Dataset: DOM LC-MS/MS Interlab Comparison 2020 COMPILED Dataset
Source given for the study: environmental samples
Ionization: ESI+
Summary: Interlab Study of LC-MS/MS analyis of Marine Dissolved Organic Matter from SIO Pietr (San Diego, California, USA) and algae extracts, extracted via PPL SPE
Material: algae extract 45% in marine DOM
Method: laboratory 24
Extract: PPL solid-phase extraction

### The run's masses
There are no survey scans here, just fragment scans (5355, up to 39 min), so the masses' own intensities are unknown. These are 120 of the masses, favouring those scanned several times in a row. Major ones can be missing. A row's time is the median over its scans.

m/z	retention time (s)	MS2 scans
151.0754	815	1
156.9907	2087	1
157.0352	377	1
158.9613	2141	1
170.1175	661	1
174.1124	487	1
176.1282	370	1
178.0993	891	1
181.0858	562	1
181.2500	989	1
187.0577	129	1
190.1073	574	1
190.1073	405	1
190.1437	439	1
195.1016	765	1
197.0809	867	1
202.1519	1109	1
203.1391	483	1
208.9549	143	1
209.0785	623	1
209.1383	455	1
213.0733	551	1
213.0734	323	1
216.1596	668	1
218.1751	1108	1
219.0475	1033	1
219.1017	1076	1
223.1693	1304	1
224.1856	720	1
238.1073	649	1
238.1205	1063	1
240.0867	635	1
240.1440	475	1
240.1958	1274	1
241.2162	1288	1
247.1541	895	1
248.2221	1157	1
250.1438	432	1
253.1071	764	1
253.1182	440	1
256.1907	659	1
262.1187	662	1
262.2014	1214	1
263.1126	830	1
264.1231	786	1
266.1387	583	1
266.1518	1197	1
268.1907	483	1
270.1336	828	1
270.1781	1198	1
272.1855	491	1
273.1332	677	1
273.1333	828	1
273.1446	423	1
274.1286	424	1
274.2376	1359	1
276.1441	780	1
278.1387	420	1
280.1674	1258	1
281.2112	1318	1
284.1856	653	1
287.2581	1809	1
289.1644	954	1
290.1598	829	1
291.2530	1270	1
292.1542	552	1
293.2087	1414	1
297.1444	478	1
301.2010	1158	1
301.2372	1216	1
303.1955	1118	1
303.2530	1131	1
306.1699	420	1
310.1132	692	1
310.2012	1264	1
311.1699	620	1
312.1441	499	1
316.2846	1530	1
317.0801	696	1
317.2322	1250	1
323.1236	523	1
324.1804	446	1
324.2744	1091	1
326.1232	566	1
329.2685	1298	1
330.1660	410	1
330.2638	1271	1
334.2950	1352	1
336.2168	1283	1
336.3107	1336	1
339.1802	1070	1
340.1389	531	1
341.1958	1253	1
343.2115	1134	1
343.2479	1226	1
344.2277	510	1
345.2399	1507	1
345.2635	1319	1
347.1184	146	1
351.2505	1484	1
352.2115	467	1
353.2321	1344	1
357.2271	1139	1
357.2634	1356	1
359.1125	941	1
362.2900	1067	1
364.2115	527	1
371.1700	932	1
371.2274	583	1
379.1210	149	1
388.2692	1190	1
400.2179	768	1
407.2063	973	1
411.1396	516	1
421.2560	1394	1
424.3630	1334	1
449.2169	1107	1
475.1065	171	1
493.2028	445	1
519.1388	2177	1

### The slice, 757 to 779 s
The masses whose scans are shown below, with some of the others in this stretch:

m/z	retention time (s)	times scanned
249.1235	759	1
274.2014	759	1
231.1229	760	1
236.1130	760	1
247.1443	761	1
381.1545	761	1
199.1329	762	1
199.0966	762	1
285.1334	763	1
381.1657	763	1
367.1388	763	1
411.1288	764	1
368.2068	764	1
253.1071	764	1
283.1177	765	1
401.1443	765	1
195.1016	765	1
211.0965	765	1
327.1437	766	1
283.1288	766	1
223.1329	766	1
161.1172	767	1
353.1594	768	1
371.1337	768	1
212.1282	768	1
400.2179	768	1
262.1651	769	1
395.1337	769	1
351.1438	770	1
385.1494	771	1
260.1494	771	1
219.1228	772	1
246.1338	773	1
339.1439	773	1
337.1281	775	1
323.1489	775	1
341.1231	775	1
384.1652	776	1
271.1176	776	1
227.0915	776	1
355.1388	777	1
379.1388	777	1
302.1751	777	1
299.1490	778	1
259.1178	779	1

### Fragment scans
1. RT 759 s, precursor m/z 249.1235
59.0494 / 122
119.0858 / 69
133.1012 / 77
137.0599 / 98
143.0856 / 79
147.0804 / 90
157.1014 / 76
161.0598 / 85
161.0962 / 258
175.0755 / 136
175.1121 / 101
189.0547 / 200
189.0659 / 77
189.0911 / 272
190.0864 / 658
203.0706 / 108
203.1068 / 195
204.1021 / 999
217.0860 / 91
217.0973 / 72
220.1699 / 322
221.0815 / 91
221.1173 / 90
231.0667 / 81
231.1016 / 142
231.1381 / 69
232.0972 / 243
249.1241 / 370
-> Best ion formula, uncertain: C13H17N2O3+. This scan alone may not settle the call.
Fragment ions: 59.0494 = C3H7O+; 119.0858 = C9H11+; 133.1012 = C10H13+; 137.0599 = C8H9O2+; 143.0856 = C11H11+; 147.0804 = C10H11O+; 157.1014 = C12H13+ (loss of CH4N2O3); 161.0598 = C10H9O2+ (loss of C3H8N2O); 161.0962 = C11H13O+ (loss of C2H4N2O2); 175.0755 = C11H11O2+ (loss of C2H6N2O); 175.1121 = C12H15O+ (loss of CH2N2O2); 189.0547 = C11H9O3+ (loss of C2H8N2); 189.0659 = C10H9N2O2+ (loss of C3H8O); 189.0911 = C12H13O2+ (loss of CH4N2O); 190.0864 = C11H12NO2+ (loss of C2H5NO); 203.0706 = C12H11O3+ (loss of CH6N2); 204.1021 = C12H14NO2+ (loss of CH3NO); 217.0973 = C12H13N2O2+ (loss of CH4O); 232.0972 = C13H14NO3+ (loss of NH3); 249.1241 = precursor

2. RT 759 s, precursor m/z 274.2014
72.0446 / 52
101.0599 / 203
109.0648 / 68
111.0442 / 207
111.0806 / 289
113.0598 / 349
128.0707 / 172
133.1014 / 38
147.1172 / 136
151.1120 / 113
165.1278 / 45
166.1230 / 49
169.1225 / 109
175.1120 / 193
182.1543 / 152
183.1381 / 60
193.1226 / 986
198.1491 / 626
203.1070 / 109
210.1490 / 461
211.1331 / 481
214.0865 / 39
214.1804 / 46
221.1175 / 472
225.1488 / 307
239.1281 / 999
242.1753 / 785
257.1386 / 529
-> C14H28NO4+; most likely C14H27NO4 as [M+H]+. No structure assigned.
Fragment ions: 72.0446 = C3H6NO+; 101.0599 = C5H9O2+; 109.0648 = C7H9O+; 111.0442 = C6H7O2+; 111.0806 = C7H11O+; 113.0598 = C6H9O2+; 128.0707 = C6H10NO2+; 147.1172 = C11H15+; 165.1278 = C11H17O+; 169.1225 = C10H17O2+; 175.1120 = C12H15O+; 182.1543 = C11H20NO+ (loss of C3H8O3); 183.1381 = C11H19O2+ (loss of C3H9NO2); 193.1226 = C12H17O2+; 198.1491 = C11H20NO2+ (loss of C3H8O2); 210.1490 = C12H20NO2+; 211.1331 = C12H19O3+; 214.1804 = C12H24NO2+ (loss of C2H4O2); 225.1488 = C13H21O3+; 242.1753 = C13H24NO3+ (loss of CH4O)

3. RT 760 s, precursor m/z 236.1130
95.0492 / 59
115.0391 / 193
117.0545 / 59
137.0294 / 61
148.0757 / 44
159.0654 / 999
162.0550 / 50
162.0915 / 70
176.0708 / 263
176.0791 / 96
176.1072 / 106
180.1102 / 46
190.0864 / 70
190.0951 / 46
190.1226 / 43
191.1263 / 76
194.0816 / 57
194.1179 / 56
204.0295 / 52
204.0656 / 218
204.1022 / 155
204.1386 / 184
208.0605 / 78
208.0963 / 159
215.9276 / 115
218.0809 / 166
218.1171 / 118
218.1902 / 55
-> Best ion formula, uncertain: C9H18NO6+.

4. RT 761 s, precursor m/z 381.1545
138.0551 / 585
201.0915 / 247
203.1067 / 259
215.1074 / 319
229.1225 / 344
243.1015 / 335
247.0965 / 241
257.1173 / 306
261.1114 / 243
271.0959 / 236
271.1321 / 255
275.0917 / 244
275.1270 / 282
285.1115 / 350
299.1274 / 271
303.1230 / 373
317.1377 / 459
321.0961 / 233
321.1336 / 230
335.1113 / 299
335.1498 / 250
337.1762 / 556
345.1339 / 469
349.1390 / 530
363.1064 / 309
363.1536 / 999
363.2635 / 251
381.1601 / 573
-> Mass differences fit 2 H2O to 345.1339, CH2O2 to 335.1498, CH2O2 + H2O to 317.1377, C6H12O6 to 201.0915. Fragments with one fitting formula: 138.0551 C7H8NO2+.

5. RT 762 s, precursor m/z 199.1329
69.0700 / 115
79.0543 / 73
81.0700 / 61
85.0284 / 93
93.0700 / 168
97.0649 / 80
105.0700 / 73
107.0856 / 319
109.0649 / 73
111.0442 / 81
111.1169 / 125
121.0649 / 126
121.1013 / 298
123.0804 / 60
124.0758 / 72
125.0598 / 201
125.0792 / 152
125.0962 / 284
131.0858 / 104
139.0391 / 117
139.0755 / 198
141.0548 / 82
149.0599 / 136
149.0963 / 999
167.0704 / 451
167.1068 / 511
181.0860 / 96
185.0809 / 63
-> C11H19O3+; most likely C11H18O3 as [M+H]+. No structure assigned.
Fragment ions: 69.0700 = C5H9+; 79.0543 = C6H7+; 81.0700 = C6H9+; 85.0284 = C4H5O2+; 93.0700 = C7H9+; 97.0649 = C6H9O+; 105.0700 = C8H9+; 107.0856 = C8H11+ (loss of C3H8O3); 109.0649 = C7H9O+ (loss of C4H10O2); 111.0442 = C6H7O2+ (loss of C5H12O); 111.1169 = C8H15+ (loss of C3H4O3); 121.0649 = C8H9O+; 121.1013 = C9H13+ (loss of C2H6O3); 123.0804 = C8H11O+ (loss of C3H8O2); 125.0598 = C7H9O2+ (loss of C4H10O); 125.0962 = C8H13O+ (loss of C3H6O2); 131.0858 = C10H11+; 139.0755 = C8H11O2+ (loss of C3H8O); 141.0548 = C7H9O3+ (loss of C4H10); 149.0963 = C10H13O+; 167.1068 = C10H15O2+ (loss of CH4O)

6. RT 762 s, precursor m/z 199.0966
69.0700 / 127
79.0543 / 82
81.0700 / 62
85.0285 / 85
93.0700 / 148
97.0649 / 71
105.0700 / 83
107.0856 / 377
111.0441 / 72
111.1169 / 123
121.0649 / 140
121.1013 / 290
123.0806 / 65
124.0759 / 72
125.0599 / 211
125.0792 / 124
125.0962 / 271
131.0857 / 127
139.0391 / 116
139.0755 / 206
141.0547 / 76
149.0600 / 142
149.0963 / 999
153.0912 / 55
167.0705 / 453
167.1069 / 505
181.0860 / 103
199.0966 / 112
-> Ion formula C10H15O4+; adduct and structure open.
Fragment ions: 69.0700 = C5H9+; 79.0543 = C6H7+; 81.0700 = C6H9+; 85.0285 = C4H5O2+; 93.0700 = C7H9+; 97.0649 = C6H9O+; 105.0700 = C8H9+ (loss of C2H6O4); 107.0856 = C8H11+ (loss of C2H4O4); 111.0441 = C6H7O2+ (loss of C4H8O2); 111.1169 = C8H15+ (loss of C2O4); 121.0649 = C8H9O+ (loss of C2H6O3); 121.1013 = C9H13+ (loss of CH2O4); 123.0806 = C8H11O+ (loss of C2H4O3); 125.0599 = C7H9O2+ (loss of C3H6O2); 125.0962 = C8H13O+ (loss of C2H2O3); 139.0391 = C7H7O3+ (loss of C3H8O); 139.0755 = C8H11O2+ (loss of C2H4O2); 141.0547 = C7H9O3+ (loss of C3H6O); 149.0600 = C9H9O2+; 153.0912 = C9H13O2+ (loss of CH2O2); 167.0705 = C9H11O3+ (loss of CH4O); 181.0860 = C10H13O3+ (loss of H2O); 199.0966 = precursor

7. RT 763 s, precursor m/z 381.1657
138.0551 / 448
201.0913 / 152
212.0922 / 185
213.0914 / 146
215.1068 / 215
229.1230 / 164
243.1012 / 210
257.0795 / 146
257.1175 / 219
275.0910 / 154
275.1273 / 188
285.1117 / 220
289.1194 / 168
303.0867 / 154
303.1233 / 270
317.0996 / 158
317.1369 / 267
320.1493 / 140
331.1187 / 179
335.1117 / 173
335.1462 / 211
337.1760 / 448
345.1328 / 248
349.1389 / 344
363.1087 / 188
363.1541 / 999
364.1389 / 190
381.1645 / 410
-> Best ion formula, uncertain: C18H25N2O7+.
Fragment ions: 138.0551 = C7H8NO2+; 201.0913 = C13H13O2+; 212.0922 = C10H14NO4+; 213.0914 = C14H13O2+; 215.1068 = C14H15O2+; 229.1230 = C15H17O2+; 243.1012 = C15H15O3+; 257.1175 = C16H17O3+; 275.0910 = C15H15O5+; 275.1273 = C16H19O4+; 285.1117 = C17H17O4+; 289.1194 = C15H17N2O4+ (loss of C3H8O3); 303.0867 = C16H15O6+; 303.1233 = C17H19O5+ (loss of CH6N2O2); 320.1493 = C17H22NO5+ (loss of CH3NO2); 337.1760 = C17H25N2O5+ (loss of CO2); 349.1389 = C17H21N2O6+ (loss of CH4O); 364.1389 = C18H22NO7+ (loss of NH3); 381.1645 = precursor

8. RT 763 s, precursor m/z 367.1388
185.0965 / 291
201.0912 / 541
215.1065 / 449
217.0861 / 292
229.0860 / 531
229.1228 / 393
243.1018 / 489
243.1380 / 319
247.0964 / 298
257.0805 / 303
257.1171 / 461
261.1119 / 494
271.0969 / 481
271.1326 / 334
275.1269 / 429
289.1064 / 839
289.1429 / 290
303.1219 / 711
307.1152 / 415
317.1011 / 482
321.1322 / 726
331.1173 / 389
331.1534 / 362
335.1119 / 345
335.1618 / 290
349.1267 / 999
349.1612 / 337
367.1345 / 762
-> Mass differences fit CH4O to 335.1119, 2 H2O to 331.1173, CH2O2 + H2O to 303.1219.

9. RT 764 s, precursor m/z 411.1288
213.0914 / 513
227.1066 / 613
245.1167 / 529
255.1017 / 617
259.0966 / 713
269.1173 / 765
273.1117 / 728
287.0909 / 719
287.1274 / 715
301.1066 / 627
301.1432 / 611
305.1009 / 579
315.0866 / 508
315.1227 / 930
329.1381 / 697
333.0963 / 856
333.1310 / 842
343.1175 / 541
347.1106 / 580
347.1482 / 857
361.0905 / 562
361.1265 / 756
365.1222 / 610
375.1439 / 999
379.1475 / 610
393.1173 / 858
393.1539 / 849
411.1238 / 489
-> C19H23O10+; most likely C19H22O10 as [M+H]+. No structure assigned.
Fragment ions: 213.0914 = C14H13O2+; 227.1066 = C15H15O2+; 245.1167 = C15H17O3+; 255.1017 = C16H15O3+; 259.0966 = C15H15O4+; 269.1173 = C17H17O3+; 273.1117 = C16H17O4+; 287.0909 = C16H15O5+; 287.1274 = C17H19O4+; 301.1066 = C17H17O5+; 315.0866 = C17H15O6+; 315.1227 = C18H19O5+ (loss of CH4O5); 333.0963 = C17H17O7+ (loss of C2H6O3); 393.1173 = C19H21O9+ (loss of H2O)

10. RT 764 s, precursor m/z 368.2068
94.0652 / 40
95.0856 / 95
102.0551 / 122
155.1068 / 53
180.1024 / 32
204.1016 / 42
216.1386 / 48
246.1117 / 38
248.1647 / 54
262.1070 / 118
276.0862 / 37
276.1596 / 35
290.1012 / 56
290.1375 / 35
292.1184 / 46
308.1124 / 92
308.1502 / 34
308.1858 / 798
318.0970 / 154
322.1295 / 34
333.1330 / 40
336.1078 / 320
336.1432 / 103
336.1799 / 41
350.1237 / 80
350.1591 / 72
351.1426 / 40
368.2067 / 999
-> C19H30NO6+; most likely C19H29NO6 as [M+H]+. No structure assigned.
Fragment ions: 94.0652 = C6H8N+; 95.0856 = C7H11+; 102.0551 = C4H8NO2+; 155.1068 = C9H15O2+; 180.1024 = C10H14NO2+; 204.1016 = C12H14NO2+; 216.1386 = C14H18NO+; 248.1647 = C15H22NO2+; 276.1596 = C16H22NO3+ (loss of C3H8O3); 308.1502 = C16H22NO5+ (loss of C3H8O); 308.1858 = C17H26NO4+ (loss of C2H4O2); 336.1799 = C18H26NO5+ (loss of CH4O); 368.2067 = precursor

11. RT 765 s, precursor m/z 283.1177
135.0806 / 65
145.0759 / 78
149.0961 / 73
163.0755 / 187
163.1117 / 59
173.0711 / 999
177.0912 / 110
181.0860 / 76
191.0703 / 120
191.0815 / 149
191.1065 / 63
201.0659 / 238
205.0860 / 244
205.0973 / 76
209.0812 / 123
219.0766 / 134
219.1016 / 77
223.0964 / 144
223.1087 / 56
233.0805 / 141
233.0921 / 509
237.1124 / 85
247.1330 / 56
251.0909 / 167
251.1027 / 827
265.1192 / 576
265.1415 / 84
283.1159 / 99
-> Reads as calcium adduct ion (CaC8H23N2O6+).

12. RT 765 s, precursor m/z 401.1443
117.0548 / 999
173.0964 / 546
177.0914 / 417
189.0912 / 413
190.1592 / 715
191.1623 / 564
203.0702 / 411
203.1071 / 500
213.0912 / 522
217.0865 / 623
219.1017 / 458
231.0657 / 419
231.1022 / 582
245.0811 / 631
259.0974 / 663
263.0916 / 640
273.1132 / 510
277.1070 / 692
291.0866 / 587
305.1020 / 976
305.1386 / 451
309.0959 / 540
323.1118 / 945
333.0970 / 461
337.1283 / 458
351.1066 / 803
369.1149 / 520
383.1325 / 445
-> C18H25O10+; most likely C18H24O10 as [M+H]+. No structure assigned.
Fragment ions: 117.0548 = C5H9O3+; 173.0964 = C12H13O+; 177.0914 = C11H13O2+; 189.0912 = C12H13O2+; 203.0702 = C12H11O3+; 203.1071 = C13H15O2+; 213.0912 = C14H13O2+; 217.0865 = C13H13O3+; 219.1017 = C13H15O3+; 231.1022 = C14H15O3+; 259.0974 = C15H15O4+; 263.0916 = C14H15O5+; 273.1132 = C16H17O4+; 277.1070 = C15H17O5+; 291.0866 = C15H15O6+; 305.1020 = C16H17O6+; 305.1386 = C17H21O5+ (loss of CH4O5); 333.0970 = C17H17O7+; 337.1283 = C17H21O7+ (loss of CH2O2 + H2O)

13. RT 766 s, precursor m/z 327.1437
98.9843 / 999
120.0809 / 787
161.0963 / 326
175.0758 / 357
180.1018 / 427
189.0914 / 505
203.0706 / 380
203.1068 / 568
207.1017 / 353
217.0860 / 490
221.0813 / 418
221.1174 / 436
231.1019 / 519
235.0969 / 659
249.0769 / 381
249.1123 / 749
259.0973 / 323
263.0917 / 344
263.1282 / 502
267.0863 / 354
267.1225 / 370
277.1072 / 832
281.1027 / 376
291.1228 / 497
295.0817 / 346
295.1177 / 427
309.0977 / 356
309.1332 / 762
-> Mass differences fit H2O to 309.1332, CH4O to 295.1177, 2 H2O to 291.1228, CH2O2 + H2O to 263.1282. Fragments with one fitting formula: 120.0809 C8H10N+.

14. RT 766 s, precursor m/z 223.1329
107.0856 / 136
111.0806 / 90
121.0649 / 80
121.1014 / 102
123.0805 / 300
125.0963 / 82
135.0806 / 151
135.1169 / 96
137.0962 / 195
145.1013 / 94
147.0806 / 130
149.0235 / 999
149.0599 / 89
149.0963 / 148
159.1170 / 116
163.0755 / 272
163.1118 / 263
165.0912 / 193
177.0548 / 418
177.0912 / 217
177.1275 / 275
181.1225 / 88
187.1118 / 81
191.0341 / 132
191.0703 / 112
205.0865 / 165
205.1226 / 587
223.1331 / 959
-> C13H19O3+; most likely C13H18O3 as [M+H]+. No structure assigned.
Fragment ions: 107.0856 = C8H11+; 111.0806 = C7H11O+; 121.0649 = C8H9O+; 121.1014 = C9H13+; 123.0805 = C8H11O+; 125.0963 = C8H13O+ (loss of C5H6O2); 135.0806 = C9H11O+ (loss of C4H8O2); 135.1169 = C10H15+ (loss of C3H4O3); 137.0962 = C9H13O+ (loss of C4H6O2); 145.1013 = C11H13+ (loss of C2H6O3); 147.0806 = C10H11O+ (loss of C3H8O2); 149.0599 = C9H9O2+ (loss of C4H10O); 149.0963 = C10H13O+ (loss of C3H6O2); 159.1170 = C12H15+ (loss of CH2O2 + H2O); 163.0755 = C10H11O2+ (loss of C3H8O); 163.1118 = C11H15O+ (loss of C2H4O2); 165.0912 = C10H13O2+ (loss of C3H6O); 177.0912 = C11H13O2+ (loss of C2H6O); 177.1275 = C12H17O+ (loss of CH2O2); 181.1225 = C11H17O2+ (loss of C2H2O); 187.1118 = C13H15O+ (loss of 2 H2O); 205.1226 = C13H17O2+ (loss of H2O); 223.1331 = precursor

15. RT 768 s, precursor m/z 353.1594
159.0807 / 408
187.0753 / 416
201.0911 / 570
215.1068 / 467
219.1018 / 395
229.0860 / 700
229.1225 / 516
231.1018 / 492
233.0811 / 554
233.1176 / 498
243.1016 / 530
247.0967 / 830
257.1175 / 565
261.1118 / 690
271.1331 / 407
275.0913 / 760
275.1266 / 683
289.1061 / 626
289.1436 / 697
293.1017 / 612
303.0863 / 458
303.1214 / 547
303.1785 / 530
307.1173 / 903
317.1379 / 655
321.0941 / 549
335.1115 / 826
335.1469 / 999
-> C18H25O7+; most likely C18H24O7 as [M+H]+. No structure assigned.
Fragment ions: 159.0807 = C11H11O+; 187.0753 = C12H11O2+; 201.0911 = C13H13O2+; 215.1068 = C14H15O2+; 219.1018 = C13H15O3+; 229.1225 = C15H17O2+; 231.1018 = C14H15O3+; 233.0811 = C13H13O4+; 233.1176 = C14H17O3+; 243.1016 = C15H15O3+; 247.0967 = C14H15O4+; 257.1175 = C16H17O3+; 261.1118 = C15H17O4+ (loss of C3H8O3); 271.1331 = C17H19O3+; 275.0913 = C15H15O5+; 289.1436 = C17H21O4+ (loss of CH2O2 + H2O); 293.1017 = C15H17O6+ (loss of C3H8O); 307.1173 = C16H19O6+ (loss of C2H6O); 317.1379 = C18H21O5+ (loss of 2 H2O)

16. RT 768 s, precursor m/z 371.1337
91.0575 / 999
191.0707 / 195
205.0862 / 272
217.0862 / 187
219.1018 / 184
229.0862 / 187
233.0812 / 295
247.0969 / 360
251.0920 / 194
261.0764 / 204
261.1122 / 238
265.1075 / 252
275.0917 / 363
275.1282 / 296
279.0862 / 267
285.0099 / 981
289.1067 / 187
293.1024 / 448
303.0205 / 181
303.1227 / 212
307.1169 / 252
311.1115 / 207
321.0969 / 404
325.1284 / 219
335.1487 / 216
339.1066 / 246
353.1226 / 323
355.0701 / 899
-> C17H23O9+; most likely C17H22O9 as [M+H]+. No structure assigned.
Fragment ions: 191.0707 = C11H11O3+; 205.0862 = C12H13O3+; 217.0862 = C13H13O3+; 219.1018 = C13H15O3+; 229.0862 = C14H13O3+; 233.0812 = C13H13O4+; 247.0969 = C14H15O4+; 251.0920 = C13H15O5+; 261.0764 = C14H13O5+; 261.1122 = C15H17O4+; 265.1075 = C14H17O5+; 275.0917 = C15H15O5+; 275.1282 = C16H19O4+ (loss of CH4O5); 279.0862 = C14H15O6+ (loss of C3H8O3); 289.1067 = C16H17O5+; 293.1024 = C15H17O6+ (loss of C2H6O3); 307.1169 = C16H19O6+ (loss of CH2O2 + H2O); 321.0969 = C16H17O7+; 325.1284 = C16H21O7+ (loss of CH2O2); 353.1226 = C17H21O8+ (loss of H2O)
Possible structures for C17H22O9 [M+H]+ (probability): CC(=O)OC1CC(C)C23CC(OC(=O)C2O)C2(O)C(=O)OCC2(C)C13O 14%; none of these 86%

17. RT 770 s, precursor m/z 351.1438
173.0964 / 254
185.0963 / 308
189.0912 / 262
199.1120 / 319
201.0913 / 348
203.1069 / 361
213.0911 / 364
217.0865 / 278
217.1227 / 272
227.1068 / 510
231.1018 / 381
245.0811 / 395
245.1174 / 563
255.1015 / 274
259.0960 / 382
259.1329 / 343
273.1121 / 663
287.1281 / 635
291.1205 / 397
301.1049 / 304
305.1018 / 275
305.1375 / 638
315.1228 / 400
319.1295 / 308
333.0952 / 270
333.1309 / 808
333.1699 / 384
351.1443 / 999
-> C18H23O7+; most likely C18H22O7 as [M+H]+. No structure assigned.
Fragment ions: 173.0964 = C12H13O+; 185.0963 = C13H13O+; 189.0912 = C12H13O2+; 199.1120 = C14H15O+; 201.0913 = C13H13O2+; 203.1069 = C13H15O2+; 213.0911 = C14H13O2+; 217.0865 = C13H13O3+; 217.1227 = C14H17O2+; 227.1068 = C15H15O2+; 231.1018 = C14H15O3+; 245.0811 = C14H13O4+; 245.1174 = C15H17O3+; 255.1015 = C16H15O3+; 259.0960 = C15H15O4+ (loss of C3H8O3); 259.1329 = C16H19O3+ (loss of C2H4O4); 273.1121 = C16H17O4+ (loss of C2H6O3); 287.1281 = C17H19O4+ (loss of CH2O2 + H2O); 305.1018 = C16H17O6+ (loss of C2H6O); 315.1228 = C18H19O5+ (loss of 2 H2O); 351.1443 = precursor

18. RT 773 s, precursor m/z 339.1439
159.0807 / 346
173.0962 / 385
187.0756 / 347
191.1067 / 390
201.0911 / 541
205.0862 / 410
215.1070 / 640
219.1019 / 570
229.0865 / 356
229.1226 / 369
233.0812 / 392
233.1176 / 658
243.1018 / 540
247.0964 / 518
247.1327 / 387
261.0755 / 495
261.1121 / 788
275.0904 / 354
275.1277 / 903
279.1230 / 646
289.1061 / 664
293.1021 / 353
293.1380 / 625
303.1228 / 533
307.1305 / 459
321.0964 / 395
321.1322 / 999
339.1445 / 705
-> C17H23O7+; most likely C17H22O7 as [M+H]+. No structure assigned.
Fragment ions: 159.0807 = C11H11O+; 173.0962 = C12H13O+; 187.0756 = C12H11O2+; 191.1067 = C12H15O2+; 201.0911 = C13H13O2+; 205.0862 = C12H13O3+; 215.1070 = C14H15O2+; 219.1019 = C13H15O3+; 229.0865 = C14H13O3+; 229.1226 = C15H17O2+; 233.0812 = C13H13O4+; 233.1176 = C14H17O3+; 243.1018 = C15H15O3+; 247.0964 = C14H15O4+ (loss of C3H8O3); 247.1327 = C15H19O3+ (loss of C2H4O4); 261.0755 = C14H13O5+; 261.1121 = C15H17O4+ (loss of C2H6O3); 275.1277 = C16H19O4+ (loss of CH2O2 + H2O); 279.1230 = C15H19O5+ (loss of C2H4O2); 293.1021 = C15H17O6+ (loss of C2H6O); 293.1380 = C16H21O5+ (loss of CH2O2); 303.1228 = C17H19O5+ (loss of 2 H2O); 339.1445 = precursor

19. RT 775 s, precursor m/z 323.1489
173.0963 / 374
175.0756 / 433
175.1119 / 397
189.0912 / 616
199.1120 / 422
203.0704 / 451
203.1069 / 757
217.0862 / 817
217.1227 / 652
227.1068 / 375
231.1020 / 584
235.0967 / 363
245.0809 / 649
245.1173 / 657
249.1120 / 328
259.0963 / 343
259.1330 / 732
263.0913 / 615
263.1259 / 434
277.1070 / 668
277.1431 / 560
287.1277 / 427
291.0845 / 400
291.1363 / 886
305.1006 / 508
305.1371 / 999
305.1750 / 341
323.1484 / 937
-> C17H23O6+; most likely C17H22O6 as [M+H]+. No structure assigned.
Fragment ions: 173.0963 = C12H13O+; 175.0756 = C11H11O2+; 175.1119 = C12H15O+; 189.0912 = C12H13O2+; 199.1120 = C14H15O+; 203.0704 = C12H11O3+; 203.1069 = C13H15O2+; 217.0862 = C13H13O3+; 217.1227 = C14H17O2+; 227.1068 = C15H15O2+; 231.1020 = C14H15O3+ (loss of C3H8O3); 235.0967 = C13H15O4+ (loss of C4H8O2); 245.0809 = C14H13O4+; 245.1173 = C15H17O3+ (loss of C2H6O3); 249.1120 = C14H17O4+ (loss of C3H6O2); 259.0963 = C15H15O4+; 259.1330 = C16H19O3+ (loss of CH2O2 + H2O); 263.0913 = C14H15O5+ (loss of C3H8O); 277.1070 = C15H17O5+ (loss of C2H6O); 277.1431 = C16H21O4+ (loss of CH2O2); 287.1277 = C17H19O4+ (loss of 2 H2O); 323.1484 = precursor

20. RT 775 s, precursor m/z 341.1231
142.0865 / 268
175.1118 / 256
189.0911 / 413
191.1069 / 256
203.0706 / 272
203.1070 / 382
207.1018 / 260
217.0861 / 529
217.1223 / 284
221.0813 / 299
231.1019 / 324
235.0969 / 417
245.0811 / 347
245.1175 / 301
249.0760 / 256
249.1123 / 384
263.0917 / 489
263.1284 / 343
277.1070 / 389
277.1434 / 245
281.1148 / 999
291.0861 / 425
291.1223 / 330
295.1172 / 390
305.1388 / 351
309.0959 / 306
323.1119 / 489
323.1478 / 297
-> C16H21O8+; most likely C16H20O8 as [M+H]+. No structure assigned.
Fragment ions: 175.1118 = C12H15O+; 189.0911 = C12H13O2+; 191.1069 = C12H15O2+; 203.0706 = C12H11O3+; 203.1070 = C13H15O2+; 207.1018 = C12H15O3+; 217.0861 = C13H13O3+; 217.1223 = C14H17O2+; 221.0813 = C12H13O4+; 231.1019 = C14H15O3+; 235.0969 = C13H15O4+; 245.0811 = C14H13O4+; 245.1175 = C15H17O3+ (loss of CH4O5); 249.0760 = C13H13O5+ (loss of C3H8O3); 249.1123 = C14H17O4+ (loss of C2H4O4); 263.0917 = C14H15O5+ (loss of C2H6O3); 263.1284 = C15H19O4+ (loss of CH2O4); 277.1070 = C15H17O5+ (loss of CH2O2 + H2O); 291.0861 = C15H15O6+; 295.1172 = C15H19O6+ (loss of CH2O2); 323.1119 = C16H19O7+ (loss of H2O)

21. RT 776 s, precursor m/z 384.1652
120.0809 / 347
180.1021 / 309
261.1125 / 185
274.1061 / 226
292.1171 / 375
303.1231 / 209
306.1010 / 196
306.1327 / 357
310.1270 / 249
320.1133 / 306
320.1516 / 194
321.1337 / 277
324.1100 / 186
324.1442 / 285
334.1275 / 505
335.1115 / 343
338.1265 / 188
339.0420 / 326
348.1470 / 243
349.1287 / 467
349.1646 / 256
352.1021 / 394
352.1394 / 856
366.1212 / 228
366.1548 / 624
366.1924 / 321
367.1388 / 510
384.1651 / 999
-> Ion formula C18H26NO8+; adduct and structure open.

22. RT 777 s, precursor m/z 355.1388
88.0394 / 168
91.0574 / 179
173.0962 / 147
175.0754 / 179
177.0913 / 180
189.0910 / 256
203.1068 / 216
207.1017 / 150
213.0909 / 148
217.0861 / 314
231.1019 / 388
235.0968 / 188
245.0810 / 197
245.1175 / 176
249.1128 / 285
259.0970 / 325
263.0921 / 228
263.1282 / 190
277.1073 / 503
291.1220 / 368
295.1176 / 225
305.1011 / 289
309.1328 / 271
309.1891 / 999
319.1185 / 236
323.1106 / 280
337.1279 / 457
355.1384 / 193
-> C17H23O8+; most likely C17H22O8 as [M+H]+. No structure assigned.
Fragment ions: 173.0962 = C12H13O+; 175.0754 = C11H11O2+; 177.0913 = C11H13O2+; 189.0910 = C12H13O2+; 203.1068 = C13H15O2+; 207.1017 = C12H15O3+; 213.0909 = C14H13O2+; 217.0861 = C13H13O3+; 231.1019 = C14H15O3+; 235.0968 = C13H15O4+; 245.0810 = C14H13O4+; 245.1175 = C15H17O3+; 249.1128 = C14H17O4+; 259.0970 = C15H15O4+; 263.0921 = C14H15O5+ (loss of C3H8O3); 263.1282 = C15H19O4+ (loss of C2H4O4); 277.1073 = C15H17O5+ (loss of C2H6O3); 291.1220 = C16H19O5+ (loss of CH2O2 + H2O); 295.1176 = C15H19O6+ (loss of C2H4O2); 309.1328 = C16H21O6+ (loss of CH2O2); 319.1185 = C17H19O6+ (loss of 2 H2O); 337.1279 = C17H21O7+ (loss of H2O); 355.1384 = precursor

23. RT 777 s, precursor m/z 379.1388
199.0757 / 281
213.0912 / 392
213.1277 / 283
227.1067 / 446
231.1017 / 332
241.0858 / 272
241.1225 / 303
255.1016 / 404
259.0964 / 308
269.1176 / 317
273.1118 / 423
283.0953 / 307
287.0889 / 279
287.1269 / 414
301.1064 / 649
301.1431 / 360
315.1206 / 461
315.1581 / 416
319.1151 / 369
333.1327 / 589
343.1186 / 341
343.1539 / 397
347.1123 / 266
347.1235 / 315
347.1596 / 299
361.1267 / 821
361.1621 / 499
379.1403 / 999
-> Ion formula C19H23O8+; adduct and structure open.
Fragment ions: 199.0757 = C13H11O2+; 213.0912 = C14H13O2+; 213.1277 = C15H17O+; 227.1067 = C15H15O2+; 231.1017 = C14H15O3+; 241.0858 = C15H13O3+; 241.1225 = C16H17O2+; 255.1016 = C16H15O3+; 259.0964 = C15H15O4+; 269.1176 = C17H17O3+; 273.1118 = C16H17O4+; 301.1064 = C17H17O5+ (loss of C2H6O3); 301.1431 = C18H21O4+ (loss of CH2O4); 333.1327 = C18H21O6+ (loss of CH2O2); 343.1186 = C19H19O6+ (loss of 2 H2O); 347.1123 = C18H19O7+ (loss of CH4O); 379.1403 = precursor

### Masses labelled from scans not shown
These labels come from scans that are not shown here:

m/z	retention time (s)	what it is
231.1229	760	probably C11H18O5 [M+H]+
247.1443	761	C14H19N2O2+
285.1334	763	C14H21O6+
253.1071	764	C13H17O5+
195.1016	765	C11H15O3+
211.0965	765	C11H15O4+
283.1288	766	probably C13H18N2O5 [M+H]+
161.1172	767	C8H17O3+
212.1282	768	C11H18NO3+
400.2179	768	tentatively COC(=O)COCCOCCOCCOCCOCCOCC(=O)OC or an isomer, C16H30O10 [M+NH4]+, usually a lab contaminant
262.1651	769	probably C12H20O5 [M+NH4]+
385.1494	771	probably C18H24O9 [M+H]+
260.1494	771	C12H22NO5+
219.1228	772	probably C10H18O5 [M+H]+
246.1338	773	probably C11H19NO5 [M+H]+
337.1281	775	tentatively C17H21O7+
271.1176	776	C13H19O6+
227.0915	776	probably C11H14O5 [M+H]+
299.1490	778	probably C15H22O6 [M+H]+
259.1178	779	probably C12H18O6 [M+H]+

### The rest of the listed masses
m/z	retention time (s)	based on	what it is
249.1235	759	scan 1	tentatively C13H17N2O3+
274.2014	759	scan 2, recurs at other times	probably C14H27NO4 [M+H]+ (perhaps background, or a peak's tail)
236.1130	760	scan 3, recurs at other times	tentatively C9H18NO6+ (perhaps background, or a peak's tail)
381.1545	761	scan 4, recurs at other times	unlabelled (perhaps background, or a peak's tail)
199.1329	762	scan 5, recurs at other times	probably C11H18O3 [M+H]+ (perhaps background, or a peak's tail)
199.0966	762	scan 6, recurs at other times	C10H15O4+ (perhaps background, or a peak's tail)
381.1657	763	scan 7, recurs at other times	tentatively C18H25N2O7+ (perhaps background, or a peak's tail)
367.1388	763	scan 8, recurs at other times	unlabelled (perhaps background, or a peak's tail)
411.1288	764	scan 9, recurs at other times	probably C19H22O10 [M+H]+ (perhaps background, or a peak's tail)
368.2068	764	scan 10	probably C19H29NO6 [M+H]+
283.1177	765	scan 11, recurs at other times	probably a calcium adduct ion (perhaps background, or a peak's tail)
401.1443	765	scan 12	probably C18H24O10 [M+H]+
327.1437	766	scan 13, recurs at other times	unlabelled (perhaps background, or a peak's tail)
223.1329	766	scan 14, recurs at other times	probably C13H18O3 [M+H]+ (perhaps background, or a peak's tail)
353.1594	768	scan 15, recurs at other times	probably C18H24O7 [M+H]+ (perhaps background, or a peak's tail)
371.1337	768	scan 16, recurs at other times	probably C17H22O9 [M+H]+ (perhaps background, or a peak's tail)
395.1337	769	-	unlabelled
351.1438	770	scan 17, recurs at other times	probably C18H22O7 [M+H]+ (perhaps background, or a peak's tail)
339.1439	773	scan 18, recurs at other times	probably C17H22O7 [M+H]+ (perhaps background, or a peak's tail)
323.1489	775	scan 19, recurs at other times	probably C17H22O6 [M+H]+ (perhaps background, or a peak's tail)
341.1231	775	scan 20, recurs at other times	probably C16H20O8 [M+H]+ (perhaps background, or a peak's tail)
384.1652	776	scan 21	probably C18H26NO8+
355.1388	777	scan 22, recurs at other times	probably C17H22O8 [M+H]+ (perhaps background, or a peak's tail)
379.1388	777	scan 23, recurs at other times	C19H23O8+ (perhaps background, or a peak's tail)
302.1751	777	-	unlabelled